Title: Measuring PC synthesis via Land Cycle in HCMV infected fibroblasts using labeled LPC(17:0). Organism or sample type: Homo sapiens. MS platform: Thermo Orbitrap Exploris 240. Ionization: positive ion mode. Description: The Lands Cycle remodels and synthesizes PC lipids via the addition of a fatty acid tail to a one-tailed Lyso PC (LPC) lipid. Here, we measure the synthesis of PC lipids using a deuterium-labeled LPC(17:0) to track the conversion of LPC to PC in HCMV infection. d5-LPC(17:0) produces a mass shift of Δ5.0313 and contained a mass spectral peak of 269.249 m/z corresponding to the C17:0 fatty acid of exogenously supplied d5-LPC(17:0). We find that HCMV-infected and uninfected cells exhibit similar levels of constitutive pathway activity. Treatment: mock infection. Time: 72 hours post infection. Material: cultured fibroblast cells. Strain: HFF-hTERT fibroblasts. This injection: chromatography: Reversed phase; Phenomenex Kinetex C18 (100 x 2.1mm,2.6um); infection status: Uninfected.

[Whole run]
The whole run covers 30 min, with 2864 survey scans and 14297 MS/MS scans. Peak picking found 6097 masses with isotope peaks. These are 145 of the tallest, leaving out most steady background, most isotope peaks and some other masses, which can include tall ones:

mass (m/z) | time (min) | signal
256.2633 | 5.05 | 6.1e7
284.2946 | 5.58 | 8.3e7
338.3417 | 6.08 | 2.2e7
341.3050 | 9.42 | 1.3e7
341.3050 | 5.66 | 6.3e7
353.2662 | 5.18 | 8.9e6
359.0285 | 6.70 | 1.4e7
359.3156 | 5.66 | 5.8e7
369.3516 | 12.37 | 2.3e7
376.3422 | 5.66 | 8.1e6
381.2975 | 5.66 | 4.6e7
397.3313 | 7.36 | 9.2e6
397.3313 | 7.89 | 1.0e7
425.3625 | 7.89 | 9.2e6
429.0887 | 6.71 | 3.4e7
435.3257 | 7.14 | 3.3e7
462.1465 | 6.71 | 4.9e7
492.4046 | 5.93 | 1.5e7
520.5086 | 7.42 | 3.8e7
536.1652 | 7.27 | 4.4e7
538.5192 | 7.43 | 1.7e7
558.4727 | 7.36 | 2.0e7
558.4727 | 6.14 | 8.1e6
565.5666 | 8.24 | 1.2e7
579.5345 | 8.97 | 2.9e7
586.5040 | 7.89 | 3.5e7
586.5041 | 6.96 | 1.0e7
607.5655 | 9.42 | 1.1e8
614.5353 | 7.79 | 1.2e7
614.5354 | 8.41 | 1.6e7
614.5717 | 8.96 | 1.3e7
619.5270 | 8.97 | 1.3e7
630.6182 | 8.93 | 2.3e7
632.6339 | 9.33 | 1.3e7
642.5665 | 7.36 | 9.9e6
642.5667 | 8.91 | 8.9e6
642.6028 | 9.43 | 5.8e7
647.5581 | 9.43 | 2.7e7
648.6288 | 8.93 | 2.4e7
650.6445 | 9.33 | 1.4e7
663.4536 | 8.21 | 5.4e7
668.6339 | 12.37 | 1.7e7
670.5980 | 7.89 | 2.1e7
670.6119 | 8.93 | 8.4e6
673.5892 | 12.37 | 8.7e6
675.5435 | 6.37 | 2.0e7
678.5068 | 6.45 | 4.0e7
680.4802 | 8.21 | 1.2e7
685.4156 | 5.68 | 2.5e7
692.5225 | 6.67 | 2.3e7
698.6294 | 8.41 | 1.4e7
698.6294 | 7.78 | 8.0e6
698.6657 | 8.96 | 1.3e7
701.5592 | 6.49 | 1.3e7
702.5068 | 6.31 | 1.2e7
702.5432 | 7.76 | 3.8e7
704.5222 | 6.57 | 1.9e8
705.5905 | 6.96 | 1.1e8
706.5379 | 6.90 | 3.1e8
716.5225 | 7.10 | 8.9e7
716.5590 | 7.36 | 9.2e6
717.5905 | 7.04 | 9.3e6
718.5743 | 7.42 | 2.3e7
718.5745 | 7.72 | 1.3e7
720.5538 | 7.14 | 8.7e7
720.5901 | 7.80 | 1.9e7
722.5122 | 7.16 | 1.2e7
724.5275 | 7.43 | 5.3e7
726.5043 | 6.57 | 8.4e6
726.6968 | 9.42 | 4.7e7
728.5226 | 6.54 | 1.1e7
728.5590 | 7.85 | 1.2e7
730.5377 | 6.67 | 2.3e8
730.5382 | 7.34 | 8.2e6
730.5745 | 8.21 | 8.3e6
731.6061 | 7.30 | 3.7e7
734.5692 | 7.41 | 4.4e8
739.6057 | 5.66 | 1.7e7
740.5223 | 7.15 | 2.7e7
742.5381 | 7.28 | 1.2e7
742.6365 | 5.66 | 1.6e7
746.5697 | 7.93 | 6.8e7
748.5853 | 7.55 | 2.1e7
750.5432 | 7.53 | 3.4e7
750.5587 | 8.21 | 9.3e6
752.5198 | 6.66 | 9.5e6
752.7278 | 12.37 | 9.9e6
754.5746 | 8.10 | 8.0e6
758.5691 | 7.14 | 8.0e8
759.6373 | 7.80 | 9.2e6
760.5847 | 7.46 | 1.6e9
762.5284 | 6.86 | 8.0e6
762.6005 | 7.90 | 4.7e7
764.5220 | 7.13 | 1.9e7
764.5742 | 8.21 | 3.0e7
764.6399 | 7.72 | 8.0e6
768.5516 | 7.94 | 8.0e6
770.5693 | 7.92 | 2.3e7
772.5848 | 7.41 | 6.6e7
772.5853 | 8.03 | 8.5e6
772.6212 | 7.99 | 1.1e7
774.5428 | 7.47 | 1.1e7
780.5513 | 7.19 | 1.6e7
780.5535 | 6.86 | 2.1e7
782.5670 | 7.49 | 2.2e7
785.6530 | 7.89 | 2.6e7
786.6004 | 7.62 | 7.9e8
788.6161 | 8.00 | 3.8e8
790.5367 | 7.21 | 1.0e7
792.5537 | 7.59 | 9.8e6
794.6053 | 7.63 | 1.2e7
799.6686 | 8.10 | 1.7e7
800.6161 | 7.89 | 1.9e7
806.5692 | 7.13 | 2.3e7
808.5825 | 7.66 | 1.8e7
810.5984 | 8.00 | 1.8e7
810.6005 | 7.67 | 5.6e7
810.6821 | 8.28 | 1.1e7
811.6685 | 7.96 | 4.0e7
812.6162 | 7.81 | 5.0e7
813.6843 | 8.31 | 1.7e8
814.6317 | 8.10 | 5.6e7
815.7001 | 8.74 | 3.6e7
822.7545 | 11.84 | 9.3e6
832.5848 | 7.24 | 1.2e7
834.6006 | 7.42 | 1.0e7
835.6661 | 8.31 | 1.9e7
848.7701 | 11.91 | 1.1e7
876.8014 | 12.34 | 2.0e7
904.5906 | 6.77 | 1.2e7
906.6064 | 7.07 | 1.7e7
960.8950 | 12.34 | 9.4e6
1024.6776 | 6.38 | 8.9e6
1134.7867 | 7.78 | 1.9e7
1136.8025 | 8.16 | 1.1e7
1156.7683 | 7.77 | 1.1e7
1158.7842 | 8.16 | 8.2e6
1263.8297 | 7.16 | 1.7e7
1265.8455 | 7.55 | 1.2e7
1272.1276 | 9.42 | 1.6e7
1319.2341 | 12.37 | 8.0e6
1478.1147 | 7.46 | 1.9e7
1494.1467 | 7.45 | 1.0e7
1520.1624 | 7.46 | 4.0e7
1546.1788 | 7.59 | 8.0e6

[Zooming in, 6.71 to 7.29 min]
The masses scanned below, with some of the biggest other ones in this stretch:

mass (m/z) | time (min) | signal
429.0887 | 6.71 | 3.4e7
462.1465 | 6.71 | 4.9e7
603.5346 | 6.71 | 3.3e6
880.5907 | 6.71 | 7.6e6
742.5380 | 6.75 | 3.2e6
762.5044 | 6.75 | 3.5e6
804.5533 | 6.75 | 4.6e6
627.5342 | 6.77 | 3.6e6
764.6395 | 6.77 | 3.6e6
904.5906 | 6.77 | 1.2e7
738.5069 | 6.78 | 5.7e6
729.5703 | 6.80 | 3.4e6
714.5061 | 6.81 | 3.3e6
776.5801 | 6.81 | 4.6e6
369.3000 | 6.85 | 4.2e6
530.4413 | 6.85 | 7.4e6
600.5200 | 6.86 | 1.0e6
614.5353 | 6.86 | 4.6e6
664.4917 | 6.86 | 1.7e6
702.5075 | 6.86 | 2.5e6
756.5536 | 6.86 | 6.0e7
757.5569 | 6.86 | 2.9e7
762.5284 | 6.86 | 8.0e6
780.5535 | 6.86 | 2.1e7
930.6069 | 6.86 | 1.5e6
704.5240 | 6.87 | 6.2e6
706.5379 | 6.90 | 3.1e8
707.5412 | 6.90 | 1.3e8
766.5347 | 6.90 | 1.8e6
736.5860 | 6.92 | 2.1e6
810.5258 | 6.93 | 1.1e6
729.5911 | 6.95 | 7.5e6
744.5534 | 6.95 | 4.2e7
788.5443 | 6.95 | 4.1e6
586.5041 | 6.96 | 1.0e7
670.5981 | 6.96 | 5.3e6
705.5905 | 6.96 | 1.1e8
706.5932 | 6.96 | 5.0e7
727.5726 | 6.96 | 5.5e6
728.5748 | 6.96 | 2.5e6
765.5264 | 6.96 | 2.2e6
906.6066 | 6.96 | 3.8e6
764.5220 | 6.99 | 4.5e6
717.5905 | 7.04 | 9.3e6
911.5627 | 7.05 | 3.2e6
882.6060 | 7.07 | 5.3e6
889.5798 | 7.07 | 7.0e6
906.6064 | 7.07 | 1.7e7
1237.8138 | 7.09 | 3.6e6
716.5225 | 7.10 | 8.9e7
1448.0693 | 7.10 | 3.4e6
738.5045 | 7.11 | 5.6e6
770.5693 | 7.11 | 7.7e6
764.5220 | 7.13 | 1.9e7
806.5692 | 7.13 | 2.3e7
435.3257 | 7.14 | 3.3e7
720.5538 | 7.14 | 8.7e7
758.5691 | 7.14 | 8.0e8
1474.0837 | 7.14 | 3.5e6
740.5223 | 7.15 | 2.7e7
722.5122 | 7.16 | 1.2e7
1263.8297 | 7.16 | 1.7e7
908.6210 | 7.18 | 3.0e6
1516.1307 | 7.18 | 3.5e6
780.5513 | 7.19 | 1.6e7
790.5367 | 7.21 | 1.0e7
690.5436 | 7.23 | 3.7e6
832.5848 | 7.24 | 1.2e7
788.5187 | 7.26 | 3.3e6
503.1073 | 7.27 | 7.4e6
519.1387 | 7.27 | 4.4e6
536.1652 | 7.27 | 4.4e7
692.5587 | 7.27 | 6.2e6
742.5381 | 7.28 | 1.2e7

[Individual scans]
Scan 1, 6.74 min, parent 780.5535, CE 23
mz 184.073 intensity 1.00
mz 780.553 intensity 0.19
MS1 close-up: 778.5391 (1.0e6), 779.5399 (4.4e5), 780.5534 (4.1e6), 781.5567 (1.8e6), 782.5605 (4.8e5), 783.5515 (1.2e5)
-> Ion C44H79NO8P+, likely [M+H]+ of C44H78NO8P; structure open. Class: Glycerophospholipids.
Annotated peaks: 184.073 = C5H15NO4P+; 780.553 = precursor

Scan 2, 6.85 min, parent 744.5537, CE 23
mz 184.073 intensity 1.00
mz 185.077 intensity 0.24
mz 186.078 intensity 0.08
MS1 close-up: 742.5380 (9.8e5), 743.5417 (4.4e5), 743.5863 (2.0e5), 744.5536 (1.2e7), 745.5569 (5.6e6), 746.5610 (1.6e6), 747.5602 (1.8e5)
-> Ion C41H79NO8P+, likely [M+H]+ of C41H78NO8P; structure open. Class: Glycerophospholipids.
Annotated peaks: 184.073 = C5H15NO4P+

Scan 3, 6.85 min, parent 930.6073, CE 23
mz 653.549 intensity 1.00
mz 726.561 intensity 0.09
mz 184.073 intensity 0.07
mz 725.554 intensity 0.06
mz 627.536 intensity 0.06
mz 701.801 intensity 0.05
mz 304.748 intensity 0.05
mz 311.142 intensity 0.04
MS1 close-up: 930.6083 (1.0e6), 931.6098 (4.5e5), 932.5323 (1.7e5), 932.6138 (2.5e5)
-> [M+NH4]+ of PI 40:5, C49H85O13P (rule-based lipid annotation).
Annotated peaks: 311.142 = C23H19O+; 627.536 = C41H71O4+

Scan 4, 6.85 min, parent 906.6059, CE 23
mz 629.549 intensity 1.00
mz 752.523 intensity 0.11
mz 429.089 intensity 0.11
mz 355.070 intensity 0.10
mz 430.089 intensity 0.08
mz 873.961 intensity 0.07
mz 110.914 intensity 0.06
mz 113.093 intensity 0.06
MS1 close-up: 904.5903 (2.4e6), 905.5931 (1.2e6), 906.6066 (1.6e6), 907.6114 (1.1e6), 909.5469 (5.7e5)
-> Fragments are those of a phosphatidylinositol. Mass fits PI 38:3, C47H85O13P, as [M+NH4]+.
Annotated peaks: 430.089 = C17H21NO10P+; 629.549 = C41H73O4+; 752.523 = C46H72O8+•

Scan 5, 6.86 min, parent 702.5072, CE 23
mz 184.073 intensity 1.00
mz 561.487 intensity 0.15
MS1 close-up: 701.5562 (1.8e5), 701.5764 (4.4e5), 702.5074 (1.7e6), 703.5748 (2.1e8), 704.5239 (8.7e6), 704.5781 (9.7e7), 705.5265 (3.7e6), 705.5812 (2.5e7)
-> Composition C38H73NO8P+; not identified further. Class: Glycerophospholipids.
Annotated peaks: 184.073 = C5H15NO4P+; 561.487 = C36H65O4+ loss of C2H8NO4P

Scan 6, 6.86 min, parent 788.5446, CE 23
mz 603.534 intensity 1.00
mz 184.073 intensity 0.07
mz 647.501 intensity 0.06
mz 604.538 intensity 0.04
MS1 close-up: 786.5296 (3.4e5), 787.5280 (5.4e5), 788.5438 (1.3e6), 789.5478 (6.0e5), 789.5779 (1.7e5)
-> phosphatidylserine; PS 36:2; C42H78NO10P; [M+H]+.
Annotated peaks: 603.534 = C39H71O4+ loss of C3H8NO6P; 647.501 = C36H72O7P+ loss of C6H7NO3

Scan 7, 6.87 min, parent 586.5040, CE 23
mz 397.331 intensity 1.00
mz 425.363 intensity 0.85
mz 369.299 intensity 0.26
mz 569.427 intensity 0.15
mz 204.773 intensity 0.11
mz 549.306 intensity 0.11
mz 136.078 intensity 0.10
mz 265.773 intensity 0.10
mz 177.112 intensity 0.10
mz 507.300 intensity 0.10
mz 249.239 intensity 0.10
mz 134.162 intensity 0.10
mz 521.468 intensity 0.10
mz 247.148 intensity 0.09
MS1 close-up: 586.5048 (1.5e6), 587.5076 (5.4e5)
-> Ion C34H68NO6+, likely [M+NH4]+ of C34H64O6; structure open. Class: Glycerolipids.
Annotated peaks: 369.299 = C22H41O4+; 397.331 = C24H45O4+ loss of C10H23NO2; 425.363 = C26H49O4+ loss of C8H19NO2

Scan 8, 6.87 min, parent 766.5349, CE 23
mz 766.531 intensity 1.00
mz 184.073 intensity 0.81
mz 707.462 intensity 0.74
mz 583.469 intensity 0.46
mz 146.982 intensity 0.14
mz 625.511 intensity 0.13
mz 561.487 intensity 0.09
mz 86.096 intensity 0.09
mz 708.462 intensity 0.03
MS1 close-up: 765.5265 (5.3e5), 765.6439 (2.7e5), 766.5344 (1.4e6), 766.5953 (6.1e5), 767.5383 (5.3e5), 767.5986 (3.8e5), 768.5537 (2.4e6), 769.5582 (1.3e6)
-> Appears at about the same time as scan 2, and together they fit one molecule, C41H78NO8P, as [M+H]+ there and [M+Na]+ here. The ion is then C41H78NNaO8P+.
Annotated peaks: 86.096 = C5H12N+; 146.982 = C2H5NaO4P+; 561.487 = C36H65O4+; 707.462 = C38H69NaO8P+ loss of C3H9N; 766.531 = precursor

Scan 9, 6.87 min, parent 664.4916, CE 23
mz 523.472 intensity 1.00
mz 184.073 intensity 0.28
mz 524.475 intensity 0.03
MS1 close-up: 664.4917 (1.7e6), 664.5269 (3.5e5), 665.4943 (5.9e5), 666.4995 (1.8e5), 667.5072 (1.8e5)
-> Composition C35H71NO8P+; not identified further. Class: Glycerophospholipids.
Annotated peaks: 184.073 = C5H15NO4P+; 523.472 = C33H63O4+ loss of C2H8NO4P

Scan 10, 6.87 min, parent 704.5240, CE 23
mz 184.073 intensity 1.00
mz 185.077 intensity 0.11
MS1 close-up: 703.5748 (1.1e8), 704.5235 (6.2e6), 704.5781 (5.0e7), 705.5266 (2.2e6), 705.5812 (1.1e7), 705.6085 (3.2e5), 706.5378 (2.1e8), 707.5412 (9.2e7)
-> [M+H]+ of PC 30:1, C38H74NO8P.
Annotated peaks: 184.073 = C5H15NO4P+

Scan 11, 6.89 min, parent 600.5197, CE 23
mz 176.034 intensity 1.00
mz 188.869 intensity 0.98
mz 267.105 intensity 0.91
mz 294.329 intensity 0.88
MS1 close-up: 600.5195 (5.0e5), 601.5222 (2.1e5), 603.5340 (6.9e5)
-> Tentative composition C35H70NO6+. A better scan would help confirm this.

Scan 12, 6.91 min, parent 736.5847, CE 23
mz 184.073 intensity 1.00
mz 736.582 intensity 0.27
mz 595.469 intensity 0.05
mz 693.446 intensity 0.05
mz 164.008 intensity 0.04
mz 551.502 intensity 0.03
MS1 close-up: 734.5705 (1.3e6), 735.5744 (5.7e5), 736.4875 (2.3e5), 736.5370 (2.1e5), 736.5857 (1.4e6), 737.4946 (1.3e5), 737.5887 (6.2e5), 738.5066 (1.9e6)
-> A weak lead: PC O-32:0;O, C40H82NO8P, [M+H]+.
Annotated peaks: 184.073 = C5H15NO4P+; 595.469 = C32H68O7P+ loss of C8H15NO; 736.582 = precursor

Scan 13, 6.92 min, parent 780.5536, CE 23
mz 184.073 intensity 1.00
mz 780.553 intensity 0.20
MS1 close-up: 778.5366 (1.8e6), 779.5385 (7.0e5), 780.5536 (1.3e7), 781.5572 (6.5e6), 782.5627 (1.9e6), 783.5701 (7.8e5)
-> Ion C44H79NO8P+, likely [M+H]+ of C44H78NO8P; structure open. Class: Glycerophospholipids. A better scan would help confirm this.
Annotated peaks: 184.073 = C5H15NO4P+; 780.553 = precursor

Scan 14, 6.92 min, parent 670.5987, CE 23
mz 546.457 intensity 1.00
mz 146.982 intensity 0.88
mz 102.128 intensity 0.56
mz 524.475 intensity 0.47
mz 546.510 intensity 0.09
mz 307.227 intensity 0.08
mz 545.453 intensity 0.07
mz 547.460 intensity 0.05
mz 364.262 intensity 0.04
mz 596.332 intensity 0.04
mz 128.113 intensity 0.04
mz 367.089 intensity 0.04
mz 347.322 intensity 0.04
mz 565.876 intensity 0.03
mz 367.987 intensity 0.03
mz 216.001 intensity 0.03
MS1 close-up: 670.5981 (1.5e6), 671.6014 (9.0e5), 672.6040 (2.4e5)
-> Tentative composition C40H80NO6+. A better scan would help confirm this.

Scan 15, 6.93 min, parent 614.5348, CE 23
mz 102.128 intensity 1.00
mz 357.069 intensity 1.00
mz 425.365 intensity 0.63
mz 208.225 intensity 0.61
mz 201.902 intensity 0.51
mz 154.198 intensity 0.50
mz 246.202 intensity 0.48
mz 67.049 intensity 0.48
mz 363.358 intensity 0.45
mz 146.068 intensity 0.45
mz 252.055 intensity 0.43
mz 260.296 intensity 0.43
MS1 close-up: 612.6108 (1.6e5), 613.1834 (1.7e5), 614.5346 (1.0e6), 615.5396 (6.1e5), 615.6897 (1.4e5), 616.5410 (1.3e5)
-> Tentative composition C36H72NO6+. A better scan would help confirm this. Much of the strong signal is not assigned to this ion.

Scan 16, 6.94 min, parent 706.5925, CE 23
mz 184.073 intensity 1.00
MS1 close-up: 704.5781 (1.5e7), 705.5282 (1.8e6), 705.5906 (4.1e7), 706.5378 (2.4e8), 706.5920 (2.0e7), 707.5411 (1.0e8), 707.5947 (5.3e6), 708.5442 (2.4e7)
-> Probably SM 34:0;O2, C39H81N2O6P, as [M+H]+. The selected precursor is its M+1 isotope peak. The spectrum may be mixed.

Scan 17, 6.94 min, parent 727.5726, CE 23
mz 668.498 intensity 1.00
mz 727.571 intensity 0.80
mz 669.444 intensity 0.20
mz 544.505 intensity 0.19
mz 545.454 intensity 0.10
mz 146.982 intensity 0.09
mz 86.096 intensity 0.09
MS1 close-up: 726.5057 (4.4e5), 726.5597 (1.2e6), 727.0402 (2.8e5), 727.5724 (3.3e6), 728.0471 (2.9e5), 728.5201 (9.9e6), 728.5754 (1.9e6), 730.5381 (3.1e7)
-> Ion C39H81N2NaO6P+, likely [M+Na]+ of C39H81N2O6P; structure open.
Annotated peaks: 86.096 = C5H12N+; 146.982 = C2H5NaO4P+; 544.505 = C34H67NNaO2+ loss of C5H14NO4P; 668.498 = C36H72NNaO6P+ loss of C3H9N; 727.571 = precursor

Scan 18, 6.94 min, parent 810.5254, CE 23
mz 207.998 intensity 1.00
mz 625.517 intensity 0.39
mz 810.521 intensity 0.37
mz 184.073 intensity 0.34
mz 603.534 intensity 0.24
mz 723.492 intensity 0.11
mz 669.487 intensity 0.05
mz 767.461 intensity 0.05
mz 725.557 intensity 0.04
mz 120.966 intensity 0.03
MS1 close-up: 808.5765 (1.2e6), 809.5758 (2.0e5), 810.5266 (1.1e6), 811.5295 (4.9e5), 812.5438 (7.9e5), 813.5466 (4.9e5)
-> Appears at about the same time as scan 6, and together they fit one molecule, C42H78NO10P, as [M+H]+ there and [M+Na]+ here. Probably PS 36:2, C42H78NO10P, as [M+Na]+. Another ion of the same compound would help confirm this.
Annotated peaks: 207.998 = C3H8NNaO6P+; 603.534 = C39H71O4+; 723.492 = C39H73NaO8P+ loss of C3H5NO2; 810.521 = precursor

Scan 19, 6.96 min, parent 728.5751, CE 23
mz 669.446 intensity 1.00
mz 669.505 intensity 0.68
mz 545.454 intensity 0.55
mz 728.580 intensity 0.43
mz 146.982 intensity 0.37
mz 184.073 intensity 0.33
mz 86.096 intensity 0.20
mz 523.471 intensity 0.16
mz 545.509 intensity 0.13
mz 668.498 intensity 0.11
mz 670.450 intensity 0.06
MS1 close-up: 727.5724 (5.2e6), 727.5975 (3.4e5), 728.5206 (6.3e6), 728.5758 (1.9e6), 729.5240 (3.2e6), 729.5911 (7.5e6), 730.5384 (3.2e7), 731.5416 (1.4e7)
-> Tentative composition C39H81N2NaO6P+. The selected precursor is its M+1 isotope peak. The spectrum may be mixed.

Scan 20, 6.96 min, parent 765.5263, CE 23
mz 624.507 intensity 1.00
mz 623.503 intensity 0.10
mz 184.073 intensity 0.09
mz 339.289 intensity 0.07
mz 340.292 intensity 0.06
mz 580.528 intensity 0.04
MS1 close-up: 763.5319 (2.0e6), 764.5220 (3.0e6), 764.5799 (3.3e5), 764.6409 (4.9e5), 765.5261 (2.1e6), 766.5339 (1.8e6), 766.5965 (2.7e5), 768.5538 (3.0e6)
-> Composition C43H75NO8P+; not identified further. The selected precursor is its M+1 isotope peak.

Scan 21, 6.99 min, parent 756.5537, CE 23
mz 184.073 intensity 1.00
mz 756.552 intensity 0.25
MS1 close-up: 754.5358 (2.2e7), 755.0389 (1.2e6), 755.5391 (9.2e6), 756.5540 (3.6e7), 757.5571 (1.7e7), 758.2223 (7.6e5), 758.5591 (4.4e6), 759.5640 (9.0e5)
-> Ion C42H79NO8P+, likely [M+H]+ of C42H78NO8P; structure open. Class: Glycerophospholipids.
Annotated peaks: 184.073 = C5H15NO4P+; 756.552 = precursor

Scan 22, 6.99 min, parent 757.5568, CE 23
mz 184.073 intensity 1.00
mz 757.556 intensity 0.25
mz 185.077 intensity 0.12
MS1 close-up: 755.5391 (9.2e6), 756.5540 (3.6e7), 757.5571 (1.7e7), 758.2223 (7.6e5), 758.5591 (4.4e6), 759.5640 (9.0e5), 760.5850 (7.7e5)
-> Probably PC 34:3, C42H78NO8P, as [M+H]+. The selected precursor is its M+1 isotope peak.

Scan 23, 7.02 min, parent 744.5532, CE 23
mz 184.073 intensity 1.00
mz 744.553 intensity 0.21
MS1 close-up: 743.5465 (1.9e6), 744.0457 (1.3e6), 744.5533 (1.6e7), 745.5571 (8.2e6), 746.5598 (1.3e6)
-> Ion C41H79NO8P+, likely [M+H]+ of C41H78NO8P; structure open. Class: Glycerophospholipids. A better scan would help confirm this.
Annotated peaks: 184.073 = C5H15NO4P+; 744.553 = precursor

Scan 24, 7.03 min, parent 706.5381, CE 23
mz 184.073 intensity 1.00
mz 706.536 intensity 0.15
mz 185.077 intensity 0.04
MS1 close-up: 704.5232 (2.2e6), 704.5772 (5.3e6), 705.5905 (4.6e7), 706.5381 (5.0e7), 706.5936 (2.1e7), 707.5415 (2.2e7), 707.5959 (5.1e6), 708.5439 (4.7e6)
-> [M+H]+ of PC 30:0, C38H76NO8P.
Annotated peaks: 184.073 = C5H15NO4P+; 706.536 = precursor

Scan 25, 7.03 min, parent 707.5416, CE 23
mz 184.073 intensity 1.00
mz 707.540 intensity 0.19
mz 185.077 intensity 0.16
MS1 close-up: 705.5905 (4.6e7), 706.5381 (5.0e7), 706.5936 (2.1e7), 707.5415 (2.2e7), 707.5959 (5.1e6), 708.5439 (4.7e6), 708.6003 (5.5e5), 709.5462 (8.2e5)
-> Probably PC 30:0, C38H76NO8P, as [M+H]+. The selected precursor is its M+1 isotope peak.

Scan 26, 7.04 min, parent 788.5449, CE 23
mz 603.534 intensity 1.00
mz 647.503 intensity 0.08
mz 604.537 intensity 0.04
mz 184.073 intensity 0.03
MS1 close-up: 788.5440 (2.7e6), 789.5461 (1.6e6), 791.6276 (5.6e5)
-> Fragments are those of a phosphatidylserine. Mass fits PS 36:2, C42H78NO10P, as [M+H]+.
Annotated peaks: 603.534 = C39H71O4+ loss of C3H8NO6P; 647.503 = C36H72O7P+ loss of C6H7NO3

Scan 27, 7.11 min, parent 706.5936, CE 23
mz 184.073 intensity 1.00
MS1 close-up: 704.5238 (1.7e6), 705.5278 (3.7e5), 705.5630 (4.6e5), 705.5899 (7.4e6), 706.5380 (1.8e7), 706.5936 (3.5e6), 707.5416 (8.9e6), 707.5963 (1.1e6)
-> [M+H]+ of SM 34:0;O2, C39H81N2O6P. The selected precursor is its M+1 isotope peak. The spectrum may be mixed.

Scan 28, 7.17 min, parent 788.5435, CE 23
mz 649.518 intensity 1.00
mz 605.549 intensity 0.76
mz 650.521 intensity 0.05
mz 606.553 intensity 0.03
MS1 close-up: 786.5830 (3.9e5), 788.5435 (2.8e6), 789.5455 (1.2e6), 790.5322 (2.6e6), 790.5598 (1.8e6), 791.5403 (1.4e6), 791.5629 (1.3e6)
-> Ion C42H79NO10P+, likely [M+H]+ of C42H78NO10P; structure open. Class: Glycerophospholipids.
Annotated peaks: 605.549 = C39H73O4+ loss of C3H6NO6P

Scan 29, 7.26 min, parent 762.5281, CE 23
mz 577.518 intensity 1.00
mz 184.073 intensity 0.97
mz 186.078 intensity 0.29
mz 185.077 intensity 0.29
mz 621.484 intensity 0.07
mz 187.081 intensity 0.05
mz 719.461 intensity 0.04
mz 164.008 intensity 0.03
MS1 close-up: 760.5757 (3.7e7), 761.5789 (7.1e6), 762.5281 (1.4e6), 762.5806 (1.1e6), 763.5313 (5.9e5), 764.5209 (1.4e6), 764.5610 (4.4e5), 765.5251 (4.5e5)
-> Fragments are those of a phosphatidylserine. Mass fits PS 34:1, C40H76NO10P, as [M+H]+.
Annotated peaks: 577.518 = C37H69O4+ loss of C3H8NO6P; 621.484 = C34H70O7P+ loss of C6H7NO3

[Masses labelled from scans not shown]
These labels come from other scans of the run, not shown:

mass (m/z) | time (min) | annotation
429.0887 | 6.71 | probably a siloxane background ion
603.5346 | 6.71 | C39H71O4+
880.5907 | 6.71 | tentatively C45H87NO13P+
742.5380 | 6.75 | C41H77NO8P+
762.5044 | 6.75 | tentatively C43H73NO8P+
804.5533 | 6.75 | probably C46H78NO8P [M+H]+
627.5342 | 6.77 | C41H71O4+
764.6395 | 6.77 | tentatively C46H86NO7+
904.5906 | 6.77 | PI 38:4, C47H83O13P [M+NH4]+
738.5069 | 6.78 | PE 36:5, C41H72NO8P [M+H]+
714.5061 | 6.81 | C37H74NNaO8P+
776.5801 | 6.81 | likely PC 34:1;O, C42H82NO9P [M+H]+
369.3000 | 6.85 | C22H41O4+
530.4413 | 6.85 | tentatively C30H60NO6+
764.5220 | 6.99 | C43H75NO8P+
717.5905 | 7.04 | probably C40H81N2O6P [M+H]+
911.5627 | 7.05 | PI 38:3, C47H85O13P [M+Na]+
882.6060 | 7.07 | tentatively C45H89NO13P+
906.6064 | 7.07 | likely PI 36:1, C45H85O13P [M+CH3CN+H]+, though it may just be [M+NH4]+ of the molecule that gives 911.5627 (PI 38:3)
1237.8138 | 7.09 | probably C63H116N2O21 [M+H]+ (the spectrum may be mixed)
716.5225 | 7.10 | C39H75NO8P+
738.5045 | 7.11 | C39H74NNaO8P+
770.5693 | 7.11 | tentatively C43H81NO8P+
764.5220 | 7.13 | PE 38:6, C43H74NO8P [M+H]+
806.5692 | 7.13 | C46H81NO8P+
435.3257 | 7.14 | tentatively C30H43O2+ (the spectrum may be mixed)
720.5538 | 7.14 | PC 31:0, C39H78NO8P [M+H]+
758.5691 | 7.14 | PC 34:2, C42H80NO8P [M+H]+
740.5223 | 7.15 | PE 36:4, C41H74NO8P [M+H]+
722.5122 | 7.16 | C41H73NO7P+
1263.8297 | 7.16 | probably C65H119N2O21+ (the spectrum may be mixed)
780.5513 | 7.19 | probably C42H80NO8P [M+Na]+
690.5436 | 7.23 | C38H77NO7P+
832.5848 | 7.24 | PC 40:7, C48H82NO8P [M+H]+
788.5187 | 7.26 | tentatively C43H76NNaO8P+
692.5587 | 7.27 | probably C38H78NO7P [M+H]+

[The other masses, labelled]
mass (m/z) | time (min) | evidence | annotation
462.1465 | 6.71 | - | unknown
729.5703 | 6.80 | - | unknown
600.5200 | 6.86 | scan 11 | tentatively C35H70NO6+
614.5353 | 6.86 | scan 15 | tentatively C36H72NO6+ (the spectrum may be mixed)
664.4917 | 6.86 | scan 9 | C35H71NO8P+
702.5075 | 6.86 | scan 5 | C38H73NO8P+
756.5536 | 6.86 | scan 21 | probably C42H78NO8P [M+H]+
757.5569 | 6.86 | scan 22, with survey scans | probably an isotope peak of 756.5536
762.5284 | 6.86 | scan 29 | PS 34:1, C40H76NO10P [M+H]+
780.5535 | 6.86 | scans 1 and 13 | probably C44H78NO8P [M+H]+
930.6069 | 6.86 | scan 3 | PI 40:5, C49H85O13P [M+NH4]+
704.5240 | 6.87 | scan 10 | PC 30:1, C38H74NO8P [M+H]+
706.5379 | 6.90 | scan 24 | PC 30:0, C38H76NO8P [M+H]+
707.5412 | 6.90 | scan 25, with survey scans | probably an isotope peak of 706.5379
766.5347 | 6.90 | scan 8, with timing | probably [M+Na]+ of the molecule that gives 744.5534 (C41H78NO8P)
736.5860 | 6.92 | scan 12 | tentatively PC O-32:0;O, C40H82NO8P [M+H]+
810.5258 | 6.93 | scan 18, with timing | probably [M+Na]+ of the molecule that gives 788.5443 (PS 36:2)
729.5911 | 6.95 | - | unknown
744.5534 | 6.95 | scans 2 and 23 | probably C41H78NO8P [M+H]+
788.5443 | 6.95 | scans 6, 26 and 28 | PS 36:2, C42H78NO10P [M+H]+
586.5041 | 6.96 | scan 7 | probably C34H64O6 [M+NH4]+
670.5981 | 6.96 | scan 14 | tentatively C40H80NO6+
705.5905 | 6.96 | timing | probably [M+H]+ of the molecule that gives 727.5726 (C39H81N2O6P)
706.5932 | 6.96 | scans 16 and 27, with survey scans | probably an isotope peak of 705.5905
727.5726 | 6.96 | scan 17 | probably C39H81N2O6P [M+Na]+
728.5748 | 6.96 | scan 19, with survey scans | probably an isotope peak of 727.5726
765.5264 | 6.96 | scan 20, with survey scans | probably an isotope peak of 764.5220
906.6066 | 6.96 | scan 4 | PI 38:3, C47H85O13P [M+NH4]+
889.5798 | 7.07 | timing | probably [M+H]+ of the molecule that gives 911.5627 (PI 38:3)
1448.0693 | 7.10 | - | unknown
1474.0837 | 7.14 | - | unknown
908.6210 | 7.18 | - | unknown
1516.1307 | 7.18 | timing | probably [2M+H]+ of the molecule that gives 758.5691 (PC 34:2)
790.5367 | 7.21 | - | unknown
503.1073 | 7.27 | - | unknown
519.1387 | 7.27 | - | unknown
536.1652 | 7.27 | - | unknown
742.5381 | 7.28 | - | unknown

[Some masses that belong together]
- At 6.95 min, 2 masses probably come from one molecule, PS 36:2 (C42H78NO10P): 788.5443 [M+H]+ and 810.5258 [M+Na]+.
- At 6.95 min, 2 masses probably come from one molecule, C41H78NO8P: 744.5534 [M+H]+ and 766.5347 [M+Na]+.
- At 6.96 min, 2 masses probably come from one molecule, C39H81N2O6P: 727.5726 [M+Na]+ and 705.5905 [M+H]+.
- At 7.05 min, 2 masses probably come from one molecule, PI 38:3 (C47H85O13P): 911.5627 [M+Na]+ and 889.5798 [M+H]+.
- At 7.14 min, 2 masses probably come from one molecule, PC 34:2 (C42H80NO8P): 758.5691 [M+H]+ and 1516.1307 [2M+H]+.